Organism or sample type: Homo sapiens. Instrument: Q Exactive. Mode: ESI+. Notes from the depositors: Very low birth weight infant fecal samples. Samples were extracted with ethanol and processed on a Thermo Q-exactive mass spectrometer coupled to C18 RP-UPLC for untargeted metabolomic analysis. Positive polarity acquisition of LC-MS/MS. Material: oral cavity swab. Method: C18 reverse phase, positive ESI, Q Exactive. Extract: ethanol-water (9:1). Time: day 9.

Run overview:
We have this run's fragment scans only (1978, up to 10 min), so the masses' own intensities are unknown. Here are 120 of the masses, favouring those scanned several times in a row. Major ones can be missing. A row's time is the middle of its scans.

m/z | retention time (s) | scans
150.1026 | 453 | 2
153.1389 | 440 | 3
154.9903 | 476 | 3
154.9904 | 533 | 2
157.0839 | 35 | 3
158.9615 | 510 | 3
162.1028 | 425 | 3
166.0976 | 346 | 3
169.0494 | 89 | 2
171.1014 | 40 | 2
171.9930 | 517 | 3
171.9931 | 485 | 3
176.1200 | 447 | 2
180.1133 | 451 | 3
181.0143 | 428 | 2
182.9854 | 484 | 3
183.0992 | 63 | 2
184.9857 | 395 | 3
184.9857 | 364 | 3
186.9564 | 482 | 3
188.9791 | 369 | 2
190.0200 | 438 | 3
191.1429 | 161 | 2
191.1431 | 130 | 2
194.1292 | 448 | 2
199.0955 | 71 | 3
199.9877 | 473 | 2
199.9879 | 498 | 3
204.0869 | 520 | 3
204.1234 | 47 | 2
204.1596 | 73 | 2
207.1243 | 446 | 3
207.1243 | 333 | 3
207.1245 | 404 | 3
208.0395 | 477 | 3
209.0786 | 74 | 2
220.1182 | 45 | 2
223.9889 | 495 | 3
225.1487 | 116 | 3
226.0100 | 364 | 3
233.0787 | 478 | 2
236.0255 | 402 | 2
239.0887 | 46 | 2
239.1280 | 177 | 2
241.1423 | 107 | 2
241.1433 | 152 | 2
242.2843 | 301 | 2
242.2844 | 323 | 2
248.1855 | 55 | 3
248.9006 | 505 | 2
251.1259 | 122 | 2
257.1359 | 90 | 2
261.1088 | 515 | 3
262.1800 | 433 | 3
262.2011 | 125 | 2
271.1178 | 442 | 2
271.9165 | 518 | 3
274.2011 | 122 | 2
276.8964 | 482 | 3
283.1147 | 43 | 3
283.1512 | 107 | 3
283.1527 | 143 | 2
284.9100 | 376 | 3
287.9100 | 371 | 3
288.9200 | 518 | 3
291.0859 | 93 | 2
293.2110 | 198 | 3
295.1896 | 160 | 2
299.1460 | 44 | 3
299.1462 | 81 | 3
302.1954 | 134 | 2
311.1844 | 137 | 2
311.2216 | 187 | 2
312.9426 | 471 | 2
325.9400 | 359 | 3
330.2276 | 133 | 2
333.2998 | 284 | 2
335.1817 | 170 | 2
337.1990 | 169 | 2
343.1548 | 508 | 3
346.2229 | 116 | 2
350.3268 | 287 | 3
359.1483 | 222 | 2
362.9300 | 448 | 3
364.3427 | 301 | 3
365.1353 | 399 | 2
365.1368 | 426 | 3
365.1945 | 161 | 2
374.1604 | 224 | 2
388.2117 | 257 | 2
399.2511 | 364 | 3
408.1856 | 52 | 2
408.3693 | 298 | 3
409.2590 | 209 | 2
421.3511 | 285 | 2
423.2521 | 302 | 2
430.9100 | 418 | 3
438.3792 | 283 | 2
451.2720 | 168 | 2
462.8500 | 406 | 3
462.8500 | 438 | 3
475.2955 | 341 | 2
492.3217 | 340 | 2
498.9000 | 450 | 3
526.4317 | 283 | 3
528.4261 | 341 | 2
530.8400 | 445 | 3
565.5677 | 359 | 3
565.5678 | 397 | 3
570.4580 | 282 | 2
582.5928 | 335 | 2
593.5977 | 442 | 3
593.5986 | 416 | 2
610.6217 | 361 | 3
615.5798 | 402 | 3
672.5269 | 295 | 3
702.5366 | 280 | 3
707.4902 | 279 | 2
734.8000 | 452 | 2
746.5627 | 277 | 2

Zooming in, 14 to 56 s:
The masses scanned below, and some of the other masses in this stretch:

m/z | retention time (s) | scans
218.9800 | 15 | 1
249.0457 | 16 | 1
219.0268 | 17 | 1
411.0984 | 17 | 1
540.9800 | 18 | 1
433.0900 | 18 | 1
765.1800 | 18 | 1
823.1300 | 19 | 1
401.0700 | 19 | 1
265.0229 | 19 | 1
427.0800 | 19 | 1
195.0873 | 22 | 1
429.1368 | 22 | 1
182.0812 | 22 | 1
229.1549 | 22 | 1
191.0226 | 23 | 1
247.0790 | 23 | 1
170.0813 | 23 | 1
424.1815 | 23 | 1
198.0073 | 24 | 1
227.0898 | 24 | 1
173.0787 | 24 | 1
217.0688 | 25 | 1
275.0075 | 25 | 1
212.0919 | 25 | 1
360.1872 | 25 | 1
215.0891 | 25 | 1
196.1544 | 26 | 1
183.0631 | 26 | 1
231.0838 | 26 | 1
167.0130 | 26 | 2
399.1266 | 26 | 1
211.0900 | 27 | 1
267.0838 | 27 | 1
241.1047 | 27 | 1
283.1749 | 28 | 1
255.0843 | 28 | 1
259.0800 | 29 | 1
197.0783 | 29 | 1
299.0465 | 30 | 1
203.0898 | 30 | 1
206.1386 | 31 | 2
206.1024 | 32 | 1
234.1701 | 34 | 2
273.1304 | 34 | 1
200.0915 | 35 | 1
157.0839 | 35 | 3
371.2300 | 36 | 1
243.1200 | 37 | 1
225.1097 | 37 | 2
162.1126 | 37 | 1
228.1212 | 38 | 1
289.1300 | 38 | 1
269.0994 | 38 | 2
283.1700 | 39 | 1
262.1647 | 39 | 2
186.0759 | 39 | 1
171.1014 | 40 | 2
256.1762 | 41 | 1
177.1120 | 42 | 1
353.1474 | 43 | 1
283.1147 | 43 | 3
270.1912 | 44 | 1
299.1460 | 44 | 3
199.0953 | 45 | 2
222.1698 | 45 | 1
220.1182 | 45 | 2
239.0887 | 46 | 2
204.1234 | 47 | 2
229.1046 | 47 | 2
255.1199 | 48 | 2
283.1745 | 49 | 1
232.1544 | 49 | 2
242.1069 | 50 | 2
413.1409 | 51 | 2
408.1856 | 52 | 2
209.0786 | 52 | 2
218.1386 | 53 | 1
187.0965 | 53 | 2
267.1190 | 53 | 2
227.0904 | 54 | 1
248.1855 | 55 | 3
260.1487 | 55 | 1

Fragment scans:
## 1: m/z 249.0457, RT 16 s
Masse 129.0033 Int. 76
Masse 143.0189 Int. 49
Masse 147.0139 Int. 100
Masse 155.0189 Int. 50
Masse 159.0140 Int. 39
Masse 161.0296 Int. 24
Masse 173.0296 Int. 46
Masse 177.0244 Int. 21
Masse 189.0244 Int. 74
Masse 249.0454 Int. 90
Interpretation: Neutral losses: C2H4O2 to 189.0244.

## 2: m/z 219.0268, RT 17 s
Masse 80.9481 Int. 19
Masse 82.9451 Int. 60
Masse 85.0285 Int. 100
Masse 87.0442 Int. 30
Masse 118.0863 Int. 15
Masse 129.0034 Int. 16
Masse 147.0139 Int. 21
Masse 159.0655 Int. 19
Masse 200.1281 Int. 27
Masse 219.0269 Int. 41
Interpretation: Best ion formula, uncertain: C6H12KO6+. This scan alone may not settle the call.

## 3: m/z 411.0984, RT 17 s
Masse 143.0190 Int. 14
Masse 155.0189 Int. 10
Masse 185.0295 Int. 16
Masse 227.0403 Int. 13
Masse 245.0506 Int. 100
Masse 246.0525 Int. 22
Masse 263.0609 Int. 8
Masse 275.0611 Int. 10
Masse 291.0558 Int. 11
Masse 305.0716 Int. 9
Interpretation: Formula candidates: C12H19N4O12+, score 0.15.

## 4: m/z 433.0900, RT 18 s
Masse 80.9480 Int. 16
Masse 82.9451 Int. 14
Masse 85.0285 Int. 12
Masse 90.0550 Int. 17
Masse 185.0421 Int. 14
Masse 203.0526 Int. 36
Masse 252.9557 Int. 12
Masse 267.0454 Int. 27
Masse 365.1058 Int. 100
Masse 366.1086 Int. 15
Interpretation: Low-mass fragments fit 90.0550 C3H8NO2+, 85.0285 C4H5O2+.

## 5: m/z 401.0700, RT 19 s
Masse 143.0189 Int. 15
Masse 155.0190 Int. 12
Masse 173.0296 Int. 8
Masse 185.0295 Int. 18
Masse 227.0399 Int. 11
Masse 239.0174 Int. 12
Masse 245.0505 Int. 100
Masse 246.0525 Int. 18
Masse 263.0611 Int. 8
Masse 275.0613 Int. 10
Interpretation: Neutral losses: C6H10O5 to 239.0174. Formula candidates: C10H18N4O11P+, score 0.34.

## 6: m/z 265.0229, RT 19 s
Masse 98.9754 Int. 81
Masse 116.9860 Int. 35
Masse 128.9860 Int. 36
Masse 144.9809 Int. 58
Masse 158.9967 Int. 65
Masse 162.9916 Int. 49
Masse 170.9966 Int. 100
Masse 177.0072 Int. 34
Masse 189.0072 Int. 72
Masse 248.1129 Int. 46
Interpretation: Likely calcium adduct ion: CaC7H13O8+. (p = 0.97)

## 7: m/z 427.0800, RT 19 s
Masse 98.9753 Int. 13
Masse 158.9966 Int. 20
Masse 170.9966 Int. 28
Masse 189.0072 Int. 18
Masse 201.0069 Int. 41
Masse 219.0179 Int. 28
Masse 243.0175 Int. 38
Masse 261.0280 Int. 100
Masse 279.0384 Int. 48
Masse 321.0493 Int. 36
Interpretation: Formula candidates: C17H19N2O9S+, score 0.52. Top candidate: [M+H]+ of C17H18N2O9S. Assuming C17H19N2O9S+: peaks explained: 321.0493 C17H9N2O5+, 261.0280 C6H13O9S+, 243.0175 C6H11O8S+, 219.0179 C4H11O8S+, 201.0069 C4H9O7S+, 189.0072 C3H9O7S+, 170.9966 C3H7O6S+, 158.9966 C2H7O6S+, 98.9753 H3O4S+.

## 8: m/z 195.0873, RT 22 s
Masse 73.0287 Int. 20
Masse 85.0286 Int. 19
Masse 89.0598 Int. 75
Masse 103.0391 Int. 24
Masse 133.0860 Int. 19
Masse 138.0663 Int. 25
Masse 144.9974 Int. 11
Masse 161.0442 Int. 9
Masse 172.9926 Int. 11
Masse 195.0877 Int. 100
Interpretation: Best ion formula, uncertain: C7H15O6+. This scan alone may not settle the call. (p = 0.83).
Structure candidates for C7H14O6 [M+H]+, most likely first: Methyl beta-galactoside, COC1OC(CO)C(O)C(O)C1O: 0.25 | 3,5-bis(hydroxymethyl)-2-methoxyoxolane-3,4-diol, COC1OC(CO)C(O)C1(O)CO: 0.04 | methyl alpha-fructofuranoside, COC1(CO)OC(CO)C(O)C1O: 0.04 | something else: 0.67
Fragment ions: 73.0287 = C3H5O2+ | 85.0286 = C4H5O2+ | 89.0598 = C4H9O2+ | 103.0391 = C4H7O3+ loss of C3H8O3 | 133.0860 = C6H13O3+ loss of CH2O3 | 161.0442 = C6H9O5+ | 195.0877 = C7H15O6+ (precursor)

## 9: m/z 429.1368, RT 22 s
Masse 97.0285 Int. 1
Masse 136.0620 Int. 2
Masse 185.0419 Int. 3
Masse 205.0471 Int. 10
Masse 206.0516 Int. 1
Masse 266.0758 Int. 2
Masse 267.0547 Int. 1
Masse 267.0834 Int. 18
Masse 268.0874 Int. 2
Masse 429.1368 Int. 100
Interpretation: Tentatively COc1cc(C(O)C(O)CO)cc(OC)c1OC1OC(CO)C(O)C(O)C1O or a related isomer (C17H26O11, [M+Na]+). (p = 0.69). Likely class: Organooxygen compounds.
Fragment ions: 185.0419 = C6H10NaO5+ | 205.0471 = C9H10NaO4+ | 267.0834 = C11H16NaO6+ | 429.1368 = C17H26NaO11+ (precursor)

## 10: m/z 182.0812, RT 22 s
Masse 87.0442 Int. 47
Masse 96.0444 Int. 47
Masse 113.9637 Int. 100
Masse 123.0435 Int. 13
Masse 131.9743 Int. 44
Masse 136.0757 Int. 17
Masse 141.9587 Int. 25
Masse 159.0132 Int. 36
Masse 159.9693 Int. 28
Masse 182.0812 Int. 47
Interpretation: Best ion formula, uncertain: C9H12NO3+. Some main peaks are unassigned, so the spectrum may be mixed.

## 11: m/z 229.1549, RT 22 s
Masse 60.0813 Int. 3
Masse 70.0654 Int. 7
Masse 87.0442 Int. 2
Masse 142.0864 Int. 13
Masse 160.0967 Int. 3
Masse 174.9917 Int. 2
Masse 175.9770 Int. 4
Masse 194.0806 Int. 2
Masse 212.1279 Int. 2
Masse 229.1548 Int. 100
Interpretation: Ion C11H21N2O3+, likely [M+H]+ of C11H20N2O3; structure open. (p = 0.80).
Fragment ions: 60.0813 = C3H10N+ | 70.0654 = C4H8N+ | 87.0442 = C4H7O2+ | 142.0864 = C7H12NO2+ loss of C4H9NO | 160.0967 = C7H14NO3+ loss of C4H7N | 212.1279 = C11H18NO3+ loss of NH3 | 229.1548 = C11H21N2O3+ (precursor)

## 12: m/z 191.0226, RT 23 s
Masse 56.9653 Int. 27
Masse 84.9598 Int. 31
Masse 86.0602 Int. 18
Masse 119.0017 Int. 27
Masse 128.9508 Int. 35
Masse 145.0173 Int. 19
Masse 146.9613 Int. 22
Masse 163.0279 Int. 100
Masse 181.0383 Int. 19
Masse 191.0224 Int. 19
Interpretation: Likely calcium adduct ion: CaC5H11O5+. (p = 0.58)

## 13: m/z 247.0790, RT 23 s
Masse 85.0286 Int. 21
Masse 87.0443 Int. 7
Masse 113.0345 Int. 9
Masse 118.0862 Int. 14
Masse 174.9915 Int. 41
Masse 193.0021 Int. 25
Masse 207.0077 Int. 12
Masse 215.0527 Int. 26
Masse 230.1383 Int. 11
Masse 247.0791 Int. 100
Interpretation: Ion C8H16NaO7+, likely [M+Na]+ of C8H16O7; structure open.

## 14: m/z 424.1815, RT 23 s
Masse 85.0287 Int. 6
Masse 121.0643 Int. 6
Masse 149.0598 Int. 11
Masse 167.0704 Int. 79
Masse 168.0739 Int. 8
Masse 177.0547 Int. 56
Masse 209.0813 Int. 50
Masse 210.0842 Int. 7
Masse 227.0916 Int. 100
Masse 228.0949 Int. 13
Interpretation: Comes out with scan 9, and together they fit one molecule, C17H26O11, as [M+Na]+ there and [M+NH4]+ here. The ion is then C17H30NO11+.
Structure candidates for C17H26O11 [M+NH4]+, most likely first: COc1cc(C(O)C(O)CO)cc(OC)c1OC1OC(CO)C(O)C(O)C1O: 0.15 | COc1cc(C(O)C(CO)OC2OC(CO)C(O)C(O)C2O)cc(OC)c1O: 0.13 | COc1cc(C(OC2OC(CO)C(O)C(O)C2O)C(O)CO)cc(OC)c1O: 0.12 | COc1cc(C(O)C(O)COC2OC(CO)C(O)C(O)C2O)cc(OC)c1O: 0.03 | something else: 0.57
Fragment ions: 85.0287 = C4H5O2+ | 121.0643 = C8H9O+ | 149.0598 = C9H9O2+ | 167.0704 = C9H11O3+ | 177.0547 = C10H9O3+ | 209.0813 = C11H13O4+ | 227.0916 = C11H15O5+

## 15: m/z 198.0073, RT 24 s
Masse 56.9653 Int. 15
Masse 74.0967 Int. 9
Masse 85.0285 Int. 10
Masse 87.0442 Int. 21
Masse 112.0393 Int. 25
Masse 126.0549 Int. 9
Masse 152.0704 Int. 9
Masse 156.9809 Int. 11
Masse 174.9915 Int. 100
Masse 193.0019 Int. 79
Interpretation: Likely metal adduct ion. (p = 0.53)

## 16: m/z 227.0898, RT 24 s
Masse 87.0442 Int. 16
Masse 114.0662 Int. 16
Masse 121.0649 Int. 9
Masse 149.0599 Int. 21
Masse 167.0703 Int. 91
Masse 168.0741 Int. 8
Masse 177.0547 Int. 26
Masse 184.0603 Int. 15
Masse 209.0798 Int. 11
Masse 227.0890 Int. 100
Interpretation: Neutral losses: H2O to 209.0798. Low-mass fragments fit 121.0649 C8H9O+, 114.0662 C4H8N3O+, 87.0442 C4H7O2+.

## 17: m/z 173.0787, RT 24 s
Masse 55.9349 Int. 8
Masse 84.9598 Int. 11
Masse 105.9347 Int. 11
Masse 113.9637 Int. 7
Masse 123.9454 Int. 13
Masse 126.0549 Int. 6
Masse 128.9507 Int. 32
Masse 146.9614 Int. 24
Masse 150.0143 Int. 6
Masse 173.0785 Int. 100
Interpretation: Best ion formula, uncertain: C6H14NaO4+. This scan alone may not settle the call.

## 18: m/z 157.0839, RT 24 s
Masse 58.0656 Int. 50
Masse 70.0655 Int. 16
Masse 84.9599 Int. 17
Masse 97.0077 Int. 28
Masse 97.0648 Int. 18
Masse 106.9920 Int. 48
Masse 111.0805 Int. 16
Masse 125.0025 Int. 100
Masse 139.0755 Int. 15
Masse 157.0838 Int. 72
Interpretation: Unassigned.

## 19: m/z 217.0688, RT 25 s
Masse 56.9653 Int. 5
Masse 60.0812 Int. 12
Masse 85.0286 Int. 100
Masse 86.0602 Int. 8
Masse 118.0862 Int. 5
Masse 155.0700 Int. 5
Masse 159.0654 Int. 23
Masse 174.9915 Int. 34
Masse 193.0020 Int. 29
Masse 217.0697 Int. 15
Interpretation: Ion C7H14NaO6+, likely [M+Na]+ of C7H14O6; structure open. (p = 0.74).
Structure candidates for C7H14O6 [M+Na]+, most likely first: Methyl beta-galactoside, COC1OC(CO)C(O)C(O)C1O: 0.08 | Quebrachitol, COC1C(O)C(O)C(O)C(O)C1O: 0.05 | 3-O-Methyl-Beta-Glucopyranose, COC1C(O)C(O)OC(CO)C1O: 0.04 | Methyl alpha-glucofuranoside, COC1OC(C(O)CO)C(O)C1O: 0.03 | something else: 0.80
Fragment ions: 85.0286 = C4H5O2+ | 159.0654 = C7H11O4+ | 217.0697 = C7H14NaO6+ (precursor)

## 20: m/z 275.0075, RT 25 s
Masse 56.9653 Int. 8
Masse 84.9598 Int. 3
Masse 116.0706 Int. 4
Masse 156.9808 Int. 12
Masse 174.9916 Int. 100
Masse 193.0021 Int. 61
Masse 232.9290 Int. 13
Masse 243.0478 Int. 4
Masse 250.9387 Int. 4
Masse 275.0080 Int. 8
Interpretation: Likely metal adduct ion. (p = 0.89)

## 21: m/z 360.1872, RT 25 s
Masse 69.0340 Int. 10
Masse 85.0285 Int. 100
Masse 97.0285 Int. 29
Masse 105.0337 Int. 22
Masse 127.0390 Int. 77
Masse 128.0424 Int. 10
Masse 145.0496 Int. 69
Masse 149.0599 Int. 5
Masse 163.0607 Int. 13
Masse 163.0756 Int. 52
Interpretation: Ion C13H30NO10+, likely [M+NH4]+ of C13H26O10; structure open. This scan alone may not settle the call. (p = 0.78).
Fragment ions: 69.0340 = C4H5O+ | 85.0285 = C4H5O2+ | 97.0285 = C5H5O2+ | 105.0337 = C7H5O+ | 127.0390 = C6H7O3+ | 145.0496 = C6H9O4+ | 149.0599 = C9H9O2+ | 163.0607 = C6H11O5+ | 163.0756 = C10H11O2+

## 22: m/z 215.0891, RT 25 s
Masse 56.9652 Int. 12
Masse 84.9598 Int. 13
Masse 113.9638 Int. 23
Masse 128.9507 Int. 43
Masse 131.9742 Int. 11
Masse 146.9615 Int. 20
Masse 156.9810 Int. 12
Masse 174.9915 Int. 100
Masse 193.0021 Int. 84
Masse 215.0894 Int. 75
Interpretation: Best ion formula, uncertain: C8H16NaO5+. Another ion of the same compound would help confirm this. Some main peaks are unassigned, so the spectrum may be mixed.

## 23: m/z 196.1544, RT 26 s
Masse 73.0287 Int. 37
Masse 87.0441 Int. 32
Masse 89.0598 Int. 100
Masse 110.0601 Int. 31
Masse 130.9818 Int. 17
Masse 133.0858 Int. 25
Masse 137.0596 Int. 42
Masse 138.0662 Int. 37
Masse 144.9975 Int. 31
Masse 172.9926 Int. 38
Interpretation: Best ion formula, uncertain: C8H22NO4+.

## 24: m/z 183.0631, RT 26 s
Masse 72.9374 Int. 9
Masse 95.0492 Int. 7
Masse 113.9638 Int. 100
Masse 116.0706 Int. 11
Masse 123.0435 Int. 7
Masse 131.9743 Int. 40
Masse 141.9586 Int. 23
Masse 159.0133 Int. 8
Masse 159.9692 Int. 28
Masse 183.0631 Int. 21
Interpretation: The ion is C7H12NaO4+. Another ion of the same compound would help confirm this. Some main peaks are unassigned, so the spectrum may be mixed.

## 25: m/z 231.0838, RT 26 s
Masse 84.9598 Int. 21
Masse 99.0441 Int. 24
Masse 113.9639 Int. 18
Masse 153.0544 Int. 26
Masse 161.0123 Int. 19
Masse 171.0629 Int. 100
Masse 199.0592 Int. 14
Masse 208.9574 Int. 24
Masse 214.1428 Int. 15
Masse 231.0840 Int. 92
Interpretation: Best ion formula, uncertain: C8H16NaO6+. (p = 0.82).
Fragment ions: 99.0441 = C5H7O2+ | 153.0544 = C8H9O3+ | 171.0629 = C6H12NaO4+ loss of C2H4O2 | 231.0840 = C8H16NaO6+ (precursor)

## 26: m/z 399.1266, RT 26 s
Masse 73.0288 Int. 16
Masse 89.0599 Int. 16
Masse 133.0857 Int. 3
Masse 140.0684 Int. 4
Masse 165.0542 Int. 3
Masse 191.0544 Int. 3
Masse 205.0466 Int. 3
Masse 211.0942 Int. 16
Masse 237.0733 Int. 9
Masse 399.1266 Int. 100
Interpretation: Ion C16H24NaO10+, likely [M+Na]+ of C16H24O10; structure open. (p = 0.79).
Structure candidates for C16H24O10 [M+Na]+, most likely first: 6-O-methylcatalpol, COC1C2C=COC(OC3OC(CO)C(O)C(O)C3O)C2C2(CO)OC12: 0.10 | COC(=O)C1=COC(OC2OC(CO)C(O)C(O)C2O)C2C(O)CCC12: 0.09 | loganic acid, CC1C(O)CC2C(C(=O)O)=COC(OC3OC(CO)C(O)C(O)C3O)C21: 0.08 | COC(=O)C1=COC(OC2OC(CO)C(O)C(O)C2O)C2CCC(O)C12 (in silico): 0.05 | something else: 0.68
Fragment ions: 73.0288 = C3H5O2+ | 89.0599 = C4H9O2+ | 133.0857 = C6H13O3+ | 165.0542 = C9H9O3+ | 191.0544 = C7H11O6+ | 205.0466 = C9H10NaO4+ | 211.0942 = C9H16NaO4+ | 237.0733 = C10H14NaO5+ | 399.1266 = C16H24NaO10+ (precursor)

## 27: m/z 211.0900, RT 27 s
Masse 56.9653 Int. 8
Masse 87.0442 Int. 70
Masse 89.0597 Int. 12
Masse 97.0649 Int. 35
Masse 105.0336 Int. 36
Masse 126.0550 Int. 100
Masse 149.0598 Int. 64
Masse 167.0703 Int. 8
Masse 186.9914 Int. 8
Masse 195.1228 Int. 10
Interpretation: Low-mass fragments fit 97.0649 C6H9O+.

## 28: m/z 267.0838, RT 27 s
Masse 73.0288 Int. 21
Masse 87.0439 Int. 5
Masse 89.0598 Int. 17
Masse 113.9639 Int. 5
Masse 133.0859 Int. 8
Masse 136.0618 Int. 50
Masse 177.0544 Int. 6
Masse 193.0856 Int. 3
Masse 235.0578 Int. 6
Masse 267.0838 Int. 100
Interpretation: Best ion formula, uncertain: C11H16NaO6+. (p = 0.65).
Fragment ions: 73.0288 = C3H5O2+ | 87.0439 = C4H7O2+ | 89.0598 = C4H9O2+ | 133.0859 = C6H13O3+ | 177.0544 = C10H9O3+ | 193.0856 = C11H13O3+ | 235.0578 = C10H12NaO5+ loss of CH4O | 267.0838 = C11H16NaO6+ (precursor)

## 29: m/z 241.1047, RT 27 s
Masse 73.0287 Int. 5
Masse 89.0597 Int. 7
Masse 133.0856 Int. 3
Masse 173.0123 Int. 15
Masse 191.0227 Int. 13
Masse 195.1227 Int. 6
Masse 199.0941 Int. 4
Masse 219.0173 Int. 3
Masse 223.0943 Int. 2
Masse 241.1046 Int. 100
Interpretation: Best ion formula, uncertain: C10H18NaO5+. Another ion of the same compound would help confirm this.

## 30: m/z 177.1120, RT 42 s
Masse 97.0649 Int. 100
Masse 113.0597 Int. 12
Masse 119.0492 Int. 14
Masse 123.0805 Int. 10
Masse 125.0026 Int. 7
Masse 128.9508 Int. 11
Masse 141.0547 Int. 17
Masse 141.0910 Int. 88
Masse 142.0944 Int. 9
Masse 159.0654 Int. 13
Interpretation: Ion C8H17O4+, likely [M+H]+ of C8H16O4; structure open. (p = 0.97).
Fragment ions: 97.0649 = C6H9O+ | 113.0597 = C6H9O2+ | 123.0805 = C8H11O+ loss of 3 H2O | 141.0910 = C8H13O2+ loss of 2 H2O

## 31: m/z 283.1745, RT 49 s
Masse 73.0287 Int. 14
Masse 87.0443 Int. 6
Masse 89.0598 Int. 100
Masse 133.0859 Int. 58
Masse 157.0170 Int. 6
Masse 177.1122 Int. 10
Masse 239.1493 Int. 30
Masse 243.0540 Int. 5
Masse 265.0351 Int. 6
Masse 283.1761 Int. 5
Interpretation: [M+H]+ of C12H26O7. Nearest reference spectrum Hexaethylene glycol, OCCOCCOCCOCCOCCOCCO; the fit is partial, so an isomer is as likely. (Organooxygen compounds).
Fragment ions: 87.0443 = C4H7O2+ | 89.0598 = C4H9O2+ | 133.0859 = C6H13O3+ | 177.1122 = C8H17O4+ | 239.1493 = C10H23O6+ loss of C2H4O | 283.1761 = C12H27O7+ (precursor)

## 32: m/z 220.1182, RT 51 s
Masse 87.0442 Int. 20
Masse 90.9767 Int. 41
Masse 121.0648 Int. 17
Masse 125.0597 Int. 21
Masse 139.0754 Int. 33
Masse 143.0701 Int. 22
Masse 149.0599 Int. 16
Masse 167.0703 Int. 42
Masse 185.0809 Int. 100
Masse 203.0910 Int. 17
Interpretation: Ion C9H18NO5+, likely [M+NH4]+ of C9H14O5; structure open. (p = 0.97).
Structure candidates for C9H14O5 [M+NH4]+, most likely first: 3-hydroxy-4-(6-oxooxan-2-yl)butanoic acid, O=C(O)CC(O)CC1CCCC(=O)O1: 0.04 | 4-oxononanedioic acid, O=C(O)CCCCC(=O)CCC(=O)O: 0.04 | O=C(O)CCC1CCC(CC(=O)O)O1 (in silico): 0.03 | something else: 0.89
Fragment ions: 87.0442 = C4H7O2+ | 121.0648 = C8H9O+ | 125.0597 = C7H9O2+ | 139.0754 = C8H11O2+ | 143.0701 = C7H11O3+ loss of C2H7NO2 | 149.0599 = C9H9O2+ | 167.0703 = C9H11O3+ loss of 2 H2O + NH3 | 185.0809 = C9H13O4+ loss of H2O + NH3 | 203.0910 = C9H15O5+ loss of NH3

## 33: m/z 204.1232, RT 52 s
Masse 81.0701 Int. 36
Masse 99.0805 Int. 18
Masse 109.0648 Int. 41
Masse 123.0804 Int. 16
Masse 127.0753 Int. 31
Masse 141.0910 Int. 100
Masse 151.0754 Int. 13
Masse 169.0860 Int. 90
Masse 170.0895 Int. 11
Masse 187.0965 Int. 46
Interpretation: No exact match. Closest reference: gamma-Octanolactone, CCCCC1CCC(=O)O1 ([M+NH4]+ 160.1332), shifted by +43.9898 (+CO2). 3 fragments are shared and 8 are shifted. Ion C9H18NO4+, neutral C9H14O4. The scaffold is a hypothesis.
Fragment ions: 81.0701 = C6H9+ | 127.0753 = C7H11O2+ loss of C2H7NO2 | 141.0910 = C8H13O2+ loss of CH5NO2 | 151.0754 = C9H11O2+ loss of 2 H2O + NH3 | 169.0860 = C9H13O3+ loss of H2O + NH3 | 187.0965 = C9H15O4+ loss of NH3

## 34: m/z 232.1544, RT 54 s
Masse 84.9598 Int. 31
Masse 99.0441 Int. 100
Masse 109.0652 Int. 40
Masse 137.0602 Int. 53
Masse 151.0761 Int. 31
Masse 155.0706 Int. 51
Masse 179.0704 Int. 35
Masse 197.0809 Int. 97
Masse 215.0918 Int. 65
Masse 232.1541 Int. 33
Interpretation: Ion C11H22NO4+, likely [M+NH4]+ of C11H18O4; structure open. (p = 0.91).
Fragment ions: 99.0441 = C5H7O2+ | 109.0652 = C7H9O+ | 137.0602 = C8H9O2+ | 151.0761 = C9H11O2+ | 155.0706 = C8H11O3+ | 232.1541 = C11H22NO4+ (precursor)

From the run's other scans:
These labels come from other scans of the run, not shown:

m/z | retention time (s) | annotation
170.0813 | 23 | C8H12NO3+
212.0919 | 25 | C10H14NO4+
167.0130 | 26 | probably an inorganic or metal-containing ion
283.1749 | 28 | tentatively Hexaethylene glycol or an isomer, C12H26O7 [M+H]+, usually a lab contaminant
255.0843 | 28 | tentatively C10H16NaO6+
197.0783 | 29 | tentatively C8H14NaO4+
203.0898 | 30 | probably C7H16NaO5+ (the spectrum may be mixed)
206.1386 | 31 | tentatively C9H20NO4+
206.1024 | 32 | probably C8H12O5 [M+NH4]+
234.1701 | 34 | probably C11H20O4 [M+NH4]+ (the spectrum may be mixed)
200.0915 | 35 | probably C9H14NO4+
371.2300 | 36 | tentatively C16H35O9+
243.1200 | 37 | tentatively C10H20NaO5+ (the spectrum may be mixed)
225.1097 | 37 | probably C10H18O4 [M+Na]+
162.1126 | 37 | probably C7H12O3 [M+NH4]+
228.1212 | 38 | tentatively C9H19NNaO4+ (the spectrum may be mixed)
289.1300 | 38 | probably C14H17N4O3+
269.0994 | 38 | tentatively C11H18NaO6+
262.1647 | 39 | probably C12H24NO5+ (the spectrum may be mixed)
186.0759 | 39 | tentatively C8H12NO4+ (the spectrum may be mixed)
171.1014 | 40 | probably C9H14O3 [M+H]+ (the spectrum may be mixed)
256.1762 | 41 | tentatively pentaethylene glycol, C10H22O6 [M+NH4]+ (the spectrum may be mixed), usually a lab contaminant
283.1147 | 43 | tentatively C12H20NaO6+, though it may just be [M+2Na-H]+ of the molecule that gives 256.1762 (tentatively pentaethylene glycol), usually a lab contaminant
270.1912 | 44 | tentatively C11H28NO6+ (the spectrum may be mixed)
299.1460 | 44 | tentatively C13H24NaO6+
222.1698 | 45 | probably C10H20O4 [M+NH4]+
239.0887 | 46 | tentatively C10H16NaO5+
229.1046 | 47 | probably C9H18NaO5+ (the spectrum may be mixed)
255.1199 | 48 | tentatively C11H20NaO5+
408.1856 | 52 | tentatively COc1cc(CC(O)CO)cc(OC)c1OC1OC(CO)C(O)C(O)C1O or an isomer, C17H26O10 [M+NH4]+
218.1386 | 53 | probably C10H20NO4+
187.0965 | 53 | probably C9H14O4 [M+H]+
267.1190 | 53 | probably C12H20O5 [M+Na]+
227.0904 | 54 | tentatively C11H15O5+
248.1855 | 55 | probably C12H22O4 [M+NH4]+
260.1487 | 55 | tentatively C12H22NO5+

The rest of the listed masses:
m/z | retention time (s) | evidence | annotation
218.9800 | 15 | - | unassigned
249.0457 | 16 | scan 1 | unassigned
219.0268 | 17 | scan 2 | tentatively C6H12KO6+
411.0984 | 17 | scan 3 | unassigned
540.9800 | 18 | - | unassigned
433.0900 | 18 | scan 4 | unassigned
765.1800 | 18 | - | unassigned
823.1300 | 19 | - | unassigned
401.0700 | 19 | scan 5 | unassigned
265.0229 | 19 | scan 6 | probably a calcium adduct ion
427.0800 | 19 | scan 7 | unassigned
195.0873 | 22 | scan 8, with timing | probably [M+H]+ of the molecule that gives 217.0688 (C7H14O6)
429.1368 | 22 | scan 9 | tentatively COc1cc(C(O)C(O)CO)cc(OC)c1OC1OC(CO)C(O)C(O)C1O or an isomer, C17H26O11 [M+Na]+
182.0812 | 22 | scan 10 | tentatively C9H12NO3+ (the spectrum may be mixed)
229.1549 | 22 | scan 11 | probably C11H20N2O3 [M+H]+
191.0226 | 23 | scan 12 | probably a calcium adduct ion
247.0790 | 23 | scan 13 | probably C8H16O7 [M+Na]+
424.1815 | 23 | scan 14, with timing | probably [M+NH4]+ of the molecule that gives 429.1368 (C17H26O11)
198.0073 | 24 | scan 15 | probably a metal adduct ion
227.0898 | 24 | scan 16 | unassigned
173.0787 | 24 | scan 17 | tentatively C6H14NaO4+
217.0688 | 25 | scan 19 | probably C7H14O6 [M+Na]+
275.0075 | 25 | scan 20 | probably a metal adduct ion
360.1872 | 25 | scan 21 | probably C13H26O10 [M+NH4]+
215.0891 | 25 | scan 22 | tentatively C8H16NaO5+ (the spectrum may be mixed)
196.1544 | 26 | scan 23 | tentatively C8H22NO4+
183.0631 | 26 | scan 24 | probably C7H12NaO4+ (the spectrum may be mixed)
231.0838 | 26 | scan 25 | tentatively C8H16NaO6+
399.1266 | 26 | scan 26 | probably C16H24O10 [M+Na]+
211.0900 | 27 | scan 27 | unassigned
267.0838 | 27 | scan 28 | tentatively C11H16NaO6+
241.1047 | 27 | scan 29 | tentatively C10H18NaO5+
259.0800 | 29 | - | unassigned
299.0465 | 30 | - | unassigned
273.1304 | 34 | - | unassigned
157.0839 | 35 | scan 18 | unassigned
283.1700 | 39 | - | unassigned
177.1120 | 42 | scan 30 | probably C8H16O4 [M+H]+
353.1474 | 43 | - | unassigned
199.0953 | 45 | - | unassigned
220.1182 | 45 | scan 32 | probably C9H14O5 [M+NH4]+
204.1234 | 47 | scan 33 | probably C9H14O4 [M+NH4]+
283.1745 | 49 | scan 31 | tentatively Hexaethylene glycol or an isomer, C12H26O7 [M+H]+, usually a lab contaminant
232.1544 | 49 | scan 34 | probably C11H18O4 [M+NH4]+
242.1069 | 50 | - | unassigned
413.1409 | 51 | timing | probably [M+Na]+ of the molecule that gives 408.1856 (tentatively COc1cc(CC(O)CO)cc(OC)c1OC1OC(CO)C(O)C(O)C1O or an isomer)
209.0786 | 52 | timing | probably [M+Na]+ of the molecule that gives 187.0965 (C9H14O4)

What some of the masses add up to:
- At 22 s, 2 masses probably come from one molecule, tentatively COc1cc(C(O)C(O)CO)cc(OC)c1OC1OC(CO)C(O)C(O)C1O or an isomer (C17H26O11): 429.1368 [M+Na]+ and 424.1815 [M+NH4]+.
- At 25 s, 2 masses probably come from one molecule, C7H14O6: 217.0688 [M+Na]+ and 195.0873 [M+H]+.
- At 52 s, 2 masses probably come from one molecule, tentatively COc1cc(CC(O)CO)cc(OC)c1OC1OC(CO)C(O)C(O)C1O or an isomer (C17H26O10): 408.1856 [M+NH4]+ and 413.1409 [M+Na]+.
- At 53 s, 2 masses probably come from one molecule, C9H14O4: 187.0965 [M+H]+ and 209.0786 [M+Na]+.